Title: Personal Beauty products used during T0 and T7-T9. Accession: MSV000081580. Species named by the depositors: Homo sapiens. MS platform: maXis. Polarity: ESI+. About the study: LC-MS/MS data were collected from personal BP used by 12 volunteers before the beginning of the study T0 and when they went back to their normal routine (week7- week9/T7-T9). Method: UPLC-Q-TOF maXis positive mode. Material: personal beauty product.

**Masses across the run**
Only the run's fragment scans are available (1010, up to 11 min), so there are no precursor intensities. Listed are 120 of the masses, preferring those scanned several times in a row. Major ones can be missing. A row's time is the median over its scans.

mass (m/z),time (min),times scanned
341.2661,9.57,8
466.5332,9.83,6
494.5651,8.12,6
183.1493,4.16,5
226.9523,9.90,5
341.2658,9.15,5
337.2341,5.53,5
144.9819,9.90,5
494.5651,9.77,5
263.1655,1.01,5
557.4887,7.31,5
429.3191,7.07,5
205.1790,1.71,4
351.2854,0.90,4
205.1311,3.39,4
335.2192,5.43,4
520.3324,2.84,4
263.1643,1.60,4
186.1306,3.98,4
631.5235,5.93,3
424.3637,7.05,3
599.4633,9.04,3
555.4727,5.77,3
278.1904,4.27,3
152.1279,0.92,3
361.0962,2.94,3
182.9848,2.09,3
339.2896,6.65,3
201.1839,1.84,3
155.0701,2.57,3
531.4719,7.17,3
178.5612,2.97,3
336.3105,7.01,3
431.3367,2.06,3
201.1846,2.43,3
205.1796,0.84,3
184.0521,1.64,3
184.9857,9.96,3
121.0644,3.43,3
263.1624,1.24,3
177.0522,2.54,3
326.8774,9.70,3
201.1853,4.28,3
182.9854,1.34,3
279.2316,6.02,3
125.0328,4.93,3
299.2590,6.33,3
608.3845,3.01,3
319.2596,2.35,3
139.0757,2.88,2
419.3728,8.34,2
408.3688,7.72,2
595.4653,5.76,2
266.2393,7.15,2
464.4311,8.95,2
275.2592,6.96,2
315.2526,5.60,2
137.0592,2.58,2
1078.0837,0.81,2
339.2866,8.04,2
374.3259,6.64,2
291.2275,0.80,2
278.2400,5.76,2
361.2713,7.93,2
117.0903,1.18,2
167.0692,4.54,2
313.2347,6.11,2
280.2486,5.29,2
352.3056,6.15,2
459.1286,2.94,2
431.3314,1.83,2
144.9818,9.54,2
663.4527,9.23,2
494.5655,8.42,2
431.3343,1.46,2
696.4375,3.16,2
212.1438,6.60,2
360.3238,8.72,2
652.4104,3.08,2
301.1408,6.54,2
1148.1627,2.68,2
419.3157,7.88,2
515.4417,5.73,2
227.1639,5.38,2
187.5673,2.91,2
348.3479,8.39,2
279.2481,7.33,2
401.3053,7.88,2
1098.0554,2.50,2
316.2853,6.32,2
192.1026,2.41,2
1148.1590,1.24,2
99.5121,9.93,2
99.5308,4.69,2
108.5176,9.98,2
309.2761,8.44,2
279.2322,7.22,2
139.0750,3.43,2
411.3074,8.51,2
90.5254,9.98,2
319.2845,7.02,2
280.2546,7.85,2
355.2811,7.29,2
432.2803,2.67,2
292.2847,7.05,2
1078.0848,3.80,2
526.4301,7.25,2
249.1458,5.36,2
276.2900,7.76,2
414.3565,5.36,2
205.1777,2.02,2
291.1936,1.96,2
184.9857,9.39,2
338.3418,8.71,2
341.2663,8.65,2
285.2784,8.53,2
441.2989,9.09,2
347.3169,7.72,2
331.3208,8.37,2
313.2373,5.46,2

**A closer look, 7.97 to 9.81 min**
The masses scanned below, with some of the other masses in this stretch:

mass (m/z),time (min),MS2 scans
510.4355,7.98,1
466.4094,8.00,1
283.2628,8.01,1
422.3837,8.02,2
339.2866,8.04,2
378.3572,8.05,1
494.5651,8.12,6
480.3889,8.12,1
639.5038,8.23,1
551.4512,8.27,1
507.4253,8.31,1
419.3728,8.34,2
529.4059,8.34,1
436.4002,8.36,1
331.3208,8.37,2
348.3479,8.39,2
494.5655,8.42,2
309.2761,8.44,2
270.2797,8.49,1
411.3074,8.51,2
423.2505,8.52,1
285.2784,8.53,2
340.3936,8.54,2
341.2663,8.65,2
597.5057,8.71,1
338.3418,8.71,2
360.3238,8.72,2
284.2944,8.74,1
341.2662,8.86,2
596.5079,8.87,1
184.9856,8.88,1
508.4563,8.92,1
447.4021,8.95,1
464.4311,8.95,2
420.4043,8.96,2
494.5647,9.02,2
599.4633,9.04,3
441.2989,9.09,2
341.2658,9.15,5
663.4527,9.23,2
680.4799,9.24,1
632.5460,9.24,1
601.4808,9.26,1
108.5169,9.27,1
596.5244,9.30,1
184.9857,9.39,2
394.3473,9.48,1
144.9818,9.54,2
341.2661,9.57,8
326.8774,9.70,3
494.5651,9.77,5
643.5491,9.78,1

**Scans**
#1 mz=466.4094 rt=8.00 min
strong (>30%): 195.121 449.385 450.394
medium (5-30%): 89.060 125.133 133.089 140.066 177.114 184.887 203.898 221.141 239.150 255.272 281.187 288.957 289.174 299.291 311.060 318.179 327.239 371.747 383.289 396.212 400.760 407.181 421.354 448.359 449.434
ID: Precursor loses NH3 to 449.385. Fragments with one fitting formula: 125.133 C9H17+, 89.060 C4H9O2+.

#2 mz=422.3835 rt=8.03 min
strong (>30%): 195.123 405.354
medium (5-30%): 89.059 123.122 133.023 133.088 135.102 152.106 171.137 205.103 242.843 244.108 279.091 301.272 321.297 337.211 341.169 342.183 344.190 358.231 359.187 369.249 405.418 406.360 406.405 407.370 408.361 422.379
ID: Ion formula probably C23H52NO5+.

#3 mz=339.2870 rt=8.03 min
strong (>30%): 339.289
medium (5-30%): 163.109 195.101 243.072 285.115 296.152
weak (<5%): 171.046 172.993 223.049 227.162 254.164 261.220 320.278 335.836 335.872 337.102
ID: Ion formula probably C21H39O3+. This scan alone may not settle the call.

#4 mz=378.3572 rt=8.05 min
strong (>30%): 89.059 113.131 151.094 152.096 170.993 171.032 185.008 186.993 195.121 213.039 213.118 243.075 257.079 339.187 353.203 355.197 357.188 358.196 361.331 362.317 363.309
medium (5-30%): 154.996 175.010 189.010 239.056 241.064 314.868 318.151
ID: Precursor loses NH3 to 361.331. Fragments with one fitting formula: 89.059 C4H9O2+.

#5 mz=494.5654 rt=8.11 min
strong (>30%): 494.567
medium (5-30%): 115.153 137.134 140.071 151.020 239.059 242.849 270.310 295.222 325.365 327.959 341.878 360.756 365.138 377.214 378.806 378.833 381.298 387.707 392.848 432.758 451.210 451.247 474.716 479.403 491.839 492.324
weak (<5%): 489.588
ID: Ion formula probably C34H72N+. Much of the strong signal is not assigned to this ion.

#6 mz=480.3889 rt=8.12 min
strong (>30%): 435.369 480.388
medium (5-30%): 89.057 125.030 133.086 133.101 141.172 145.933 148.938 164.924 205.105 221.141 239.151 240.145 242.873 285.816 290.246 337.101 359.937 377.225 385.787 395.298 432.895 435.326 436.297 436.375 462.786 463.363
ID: Precursor loses NH3 to 463.363, CH3NO to 435.369. Fragments with one fitting formula: 133.101 C10H13+.

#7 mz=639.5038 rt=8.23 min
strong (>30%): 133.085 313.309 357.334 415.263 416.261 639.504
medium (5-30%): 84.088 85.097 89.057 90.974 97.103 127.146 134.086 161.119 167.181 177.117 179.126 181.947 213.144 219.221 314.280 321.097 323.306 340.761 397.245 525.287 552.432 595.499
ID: Ion formula probably C34H71O10+. Another ion of the same compound would help confirm this. Much of the strong signal is not assigned to this ion.

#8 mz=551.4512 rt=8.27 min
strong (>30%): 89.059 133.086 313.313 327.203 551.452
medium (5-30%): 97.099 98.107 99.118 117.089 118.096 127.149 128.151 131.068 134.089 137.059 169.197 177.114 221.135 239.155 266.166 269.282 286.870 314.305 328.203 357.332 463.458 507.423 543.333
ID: Ion formula probably C30H63O8+.

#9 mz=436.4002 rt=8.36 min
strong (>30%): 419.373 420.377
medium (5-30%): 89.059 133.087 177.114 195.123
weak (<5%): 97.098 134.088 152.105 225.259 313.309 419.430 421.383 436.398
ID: Tentatively 2-[2-[2-(2-hexadecoxyethoxy)ethoxy]ethoxy]ethanol, CCCCCCCCCCCCCCCCOCCOCCOCCOCCO or a related isomer (C24H50O5, [M+NH4]+).
Assigned peaks:
  195.123 C8H19O5+
  419.373 C24H51O5+ loss of NH3
  436.398 C24H54NO5+ precursor

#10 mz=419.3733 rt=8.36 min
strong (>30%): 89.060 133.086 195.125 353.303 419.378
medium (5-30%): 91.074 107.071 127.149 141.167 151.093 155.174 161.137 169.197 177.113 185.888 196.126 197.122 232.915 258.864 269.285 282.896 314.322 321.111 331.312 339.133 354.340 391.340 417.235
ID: Elutes with scan 9, and the two masses fit one molecule, C24H50O5, as [M+NH4]+ there and [M+H]+ here. Going by this scan only: Precursor loses C2H4 to 391.340. Fragments with one fitting formula: 127.149 C9H19+, 91.074 C4H11O2+, 89.060 C4H9O2+. Formula candidates: C24H51O5+, score 0.25.

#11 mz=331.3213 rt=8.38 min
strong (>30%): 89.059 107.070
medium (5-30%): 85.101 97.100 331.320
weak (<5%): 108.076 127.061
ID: Likely formula C20H42O3 ([M+H]+, ion C20H43O3+).
Assigned peaks:
  85.101 C6H13+
  97.100 C7H13+
  107.070 C4H11O3+
  331.320 C20H43O3+ precursor
Possible structures for C20H42O3 [M+H]+ (probability):
  0.21 2-(2-hexadecoxyethoxy)ethanol, CCCCCCCCCCCCCCCCOCCOCCO
  0.79 something else

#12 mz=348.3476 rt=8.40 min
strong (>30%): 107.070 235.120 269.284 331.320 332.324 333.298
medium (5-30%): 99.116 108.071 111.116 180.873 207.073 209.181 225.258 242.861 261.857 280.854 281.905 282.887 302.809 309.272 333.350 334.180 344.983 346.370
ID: Appears at about the same time as scan 11, and together they fit one molecule, C20H42O3, as [M+H]+ there and [M+NH4]+ here. That would make the ion C20H46NO3+.

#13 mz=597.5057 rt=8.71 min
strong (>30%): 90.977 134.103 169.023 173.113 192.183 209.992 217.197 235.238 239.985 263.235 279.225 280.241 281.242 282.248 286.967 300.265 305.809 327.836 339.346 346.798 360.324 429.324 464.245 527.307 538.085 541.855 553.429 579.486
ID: Ion formula probably C36H69O6+. This scan alone may not settle the call. Much of the strong signal is not assigned to this ion.

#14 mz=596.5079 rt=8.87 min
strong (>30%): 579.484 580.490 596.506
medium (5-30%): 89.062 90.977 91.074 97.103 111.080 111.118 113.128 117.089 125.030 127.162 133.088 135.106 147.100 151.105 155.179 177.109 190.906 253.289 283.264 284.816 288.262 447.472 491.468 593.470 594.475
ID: Fragments with one fitting formula: 155.179 C11H23+, 111.118 C8H15+, 91.074 C4H11O2+.

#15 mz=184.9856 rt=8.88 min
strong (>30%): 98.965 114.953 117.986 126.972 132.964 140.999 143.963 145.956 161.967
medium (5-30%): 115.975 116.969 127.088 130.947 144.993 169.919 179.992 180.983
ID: Reads as inorganic or metal-containing ion. This scan alone may not settle the call.

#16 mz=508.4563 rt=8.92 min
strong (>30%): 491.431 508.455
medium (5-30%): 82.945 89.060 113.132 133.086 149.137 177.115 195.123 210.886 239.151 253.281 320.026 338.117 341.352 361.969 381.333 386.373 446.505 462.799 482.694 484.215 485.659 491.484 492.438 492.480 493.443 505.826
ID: Tentatively 2-[2-[2-[2-(2-octadecoxyethoxy)ethoxy]ethoxy]ethoxy]ethanol, CCCCCCCCCCCCCCCCCCOCCOCCOCCOCCOCCO or a related isomer (C28H58O6, [M+NH4]+). This scan alone may not settle the call.
Assigned peaks:
  113.132 C8H17+
  195.123 C8H19O5+
  491.431 C28H59O6+ loss of NH3
  508.455 C28H62NO6+ precursor
Possible structures for C28H58O6 [M+NH4]+ (probability):
  0.40 2-[2-[2-[2-(2-octadecoxyethoxy)ethoxy]ethoxy]ethoxy]ethanol, CCCCCCCCCCCCCCCCCCOCCOCCOCCOCCOCCO
  0.60 something else

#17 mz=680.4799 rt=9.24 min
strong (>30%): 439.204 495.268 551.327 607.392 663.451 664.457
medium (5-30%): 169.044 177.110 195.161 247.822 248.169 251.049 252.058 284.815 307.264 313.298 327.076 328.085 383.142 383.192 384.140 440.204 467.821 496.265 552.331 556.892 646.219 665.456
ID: Likely Tris(2,4-di-tert-butylphenyl)phosphate, CC(C)(C)c1ccc(OP(=O)(Oc2ccc(C(C)(C)C)cc2C(C)(C)C)Oc2ccc(C(C)(C)C)cc2C(C)(C)C)c(C(C)(C)C)c1 (C42H63O4P, [M+NH4]+).
Assigned peaks:
  327.076 C18H16O4P+
  383.142 C22H24O4P+
  439.204 C26H32O4P+
  495.268 C30H40O4P+
  551.327 C34H48O4P+
  607.392 C38H56O4P+ loss of C4H11N
  663.451 C42H64O4P+ loss of NH3
Possible structures for C42H63O4P [M+NH4]+ (probability):
  0.80 Tris(2,4-di-tert-butylphenyl)phosphate, CC(C)(C)c1ccc(OP(=O)(Oc2ccc(C(C)(C)C)cc2C(C)(C)C)Oc2ccc(C(C)(C)C)cc2C(C)(C)C)c(C(C)(C)C)c1
  0.20 something else

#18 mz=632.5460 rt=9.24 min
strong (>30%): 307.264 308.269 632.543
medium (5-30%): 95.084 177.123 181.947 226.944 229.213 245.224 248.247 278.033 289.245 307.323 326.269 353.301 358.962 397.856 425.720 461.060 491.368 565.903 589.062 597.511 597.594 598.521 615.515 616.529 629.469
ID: Precursor loses NH3 to 615.515, H2O + NH3 to 597.511.

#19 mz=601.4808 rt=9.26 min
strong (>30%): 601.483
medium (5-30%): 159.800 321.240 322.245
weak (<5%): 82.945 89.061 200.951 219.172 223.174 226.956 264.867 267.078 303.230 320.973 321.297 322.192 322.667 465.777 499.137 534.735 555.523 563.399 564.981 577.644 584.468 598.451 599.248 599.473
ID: Ion formula probably C36H66NaO5+. Another ion of the same compound would help confirm this.

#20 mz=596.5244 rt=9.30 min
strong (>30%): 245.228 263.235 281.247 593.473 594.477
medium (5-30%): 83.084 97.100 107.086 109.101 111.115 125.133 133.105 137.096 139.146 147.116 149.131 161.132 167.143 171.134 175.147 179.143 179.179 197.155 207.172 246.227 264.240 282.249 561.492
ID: Ion formula probably C36H70NO5+.
Assigned peaks:
  83.084 C6H11+
  97.100 C7H13+
  107.086 C8H11+
  109.101 C8H13+
  125.133 C9H17+
  137.096 C9H13O+
  147.116 C11H15+
  149.131 C11H17+
  161.132 C12H17+
  167.143 C11H19O+
  175.147 C13H19+
  179.143 C12H19O+
  179.179 C13H23+
  197.155 C12H21O2+
  245.228 C18H29+
  263.235 C18H31O+
  281.247 C18H33O2+
  561.492 C36H65O4+ loss of H2O + NH3

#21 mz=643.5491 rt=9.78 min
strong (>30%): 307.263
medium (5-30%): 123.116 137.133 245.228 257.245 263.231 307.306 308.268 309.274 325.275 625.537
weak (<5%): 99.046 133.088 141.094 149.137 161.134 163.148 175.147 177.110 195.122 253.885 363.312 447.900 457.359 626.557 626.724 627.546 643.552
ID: Precursor loses H2O to 625.537. Fragments with one fitting formula: 137.133 C10H17+.

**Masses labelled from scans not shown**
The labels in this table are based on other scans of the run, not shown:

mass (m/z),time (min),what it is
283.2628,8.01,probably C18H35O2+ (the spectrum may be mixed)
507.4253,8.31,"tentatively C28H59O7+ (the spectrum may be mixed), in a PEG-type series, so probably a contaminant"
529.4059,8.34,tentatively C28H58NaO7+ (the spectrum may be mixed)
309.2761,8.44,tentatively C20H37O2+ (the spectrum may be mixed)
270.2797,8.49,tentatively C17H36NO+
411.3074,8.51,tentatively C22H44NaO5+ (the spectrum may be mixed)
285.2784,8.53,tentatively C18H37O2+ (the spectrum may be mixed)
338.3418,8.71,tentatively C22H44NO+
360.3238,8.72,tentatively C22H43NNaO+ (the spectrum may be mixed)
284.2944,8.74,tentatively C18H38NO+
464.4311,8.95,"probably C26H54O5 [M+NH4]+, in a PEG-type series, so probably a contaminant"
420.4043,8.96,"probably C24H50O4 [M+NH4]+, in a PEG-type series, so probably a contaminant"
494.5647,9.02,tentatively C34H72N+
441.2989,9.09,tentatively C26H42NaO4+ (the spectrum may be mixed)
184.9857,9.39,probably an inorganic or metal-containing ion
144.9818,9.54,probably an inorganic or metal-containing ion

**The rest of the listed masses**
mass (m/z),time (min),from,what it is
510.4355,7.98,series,"probably a PEG-type polymer or detergent, one of a series with steps of C2H4O"
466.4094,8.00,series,"probably a PEG-type polymer or detergent, one of a series with steps of C2H4O"
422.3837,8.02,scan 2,"tentatively C23H52NO5+, in a PEG-type series, so probably a contaminant"
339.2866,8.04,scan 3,tentatively C21H39O3+
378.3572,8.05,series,"probably a PEG-type polymer or detergent, one of a series with steps of C2H4O"
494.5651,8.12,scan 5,tentatively C34H72N+ (the spectrum may be mixed)
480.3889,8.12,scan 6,not assigned
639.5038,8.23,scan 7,tentatively C34H71O10+ (the spectrum may be mixed)
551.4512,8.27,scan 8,"tentatively C30H63O8+, in a PEG-type series, so probably a contaminant"
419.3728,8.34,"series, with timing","probably [M+H]+ of the molecule that gives 436.4002 (C24H50O5), usually a lab contaminant"
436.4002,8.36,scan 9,"tentatively 2-[2-[2-(2-hexadecoxyethoxy)ethoxy]ethoxy]ethanol or an isomer, C24H50O5 [M+NH4]+, usually a lab contaminant"
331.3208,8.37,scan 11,"probably C20H42O3 [M+H]+, in a PEG-type series, so probably a contaminant"
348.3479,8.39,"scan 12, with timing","probably [M+NH4]+ of the molecule that gives 331.3208 (C20H42O3), in a PEG-type series, so probably a contaminant"
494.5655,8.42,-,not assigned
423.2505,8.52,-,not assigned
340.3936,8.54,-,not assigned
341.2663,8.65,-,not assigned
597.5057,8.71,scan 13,tentatively C36H69O6+ (the spectrum may be mixed)
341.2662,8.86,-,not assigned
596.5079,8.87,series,"probably a PEG-type polymer or detergent, one of a series with steps of C2H4O"
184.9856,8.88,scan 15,probably an inorganic or metal-containing ion
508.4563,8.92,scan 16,"tentatively 2-[2-[2-[2-(2-octadecoxyethoxy)ethoxy]ethoxy]ethoxy]ethanol or an isomer, C28H58O6 [M+NH4]+, usually a lab contaminant"
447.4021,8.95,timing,"probably [M+H]+ of the molecule that gives 464.4311 (C26H54O5), in a PEG-type series, so probably a contaminant"
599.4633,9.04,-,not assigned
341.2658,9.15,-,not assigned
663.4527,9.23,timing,"probably [M+H]+ of the molecule that gives 680.4799 (likely Tris(2,4-di-tert-butylphenyl)phosphate), usually a lab contaminant"
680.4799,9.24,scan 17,"likely Tris(2,4-di-tert-butylphenyl)phosphate, C42H63O4P [M+NH4]+, usually a lab contaminant"
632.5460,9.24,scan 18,not assigned
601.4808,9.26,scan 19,tentatively C36H66NaO5+
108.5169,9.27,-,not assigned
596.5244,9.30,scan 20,tentatively C36H70NO5+
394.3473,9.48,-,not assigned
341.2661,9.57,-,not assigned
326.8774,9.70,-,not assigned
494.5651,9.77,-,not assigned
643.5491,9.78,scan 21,not assigned

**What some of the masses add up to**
- At 8.36 min, 2 masses probably come from one molecule, tentatively 2-[2-[2-(2-hexadecoxyethoxy)ethoxy]ethoxy]ethanol or an isomer (C24H50O5), usually a lab contaminant: 436.4002 [M+NH4]+ and 419.3728 [M+H]+.
- At 8.37 min, 2 masses probably come from one molecule, C20H42O3, in a PEG-type series, so probably a contaminant: 331.3208 [M+H]+ and 348.3479 [M+NH4]+.
- At 8.95 min, 2 masses probably come from one molecule, C26H54O5, in a PEG-type series, so probably a contaminant: 464.4311 [M+NH4]+ and 447.4021 [M+H]+.
- At 9.24 min, 2 masses probably come from one molecule, likely Tris(2,4-di-tert-butylphenyl)phosphate (C42H63O4P), usually a lab contaminant: 680.4799 [M+NH4]+ and 663.4527 [M+H]+.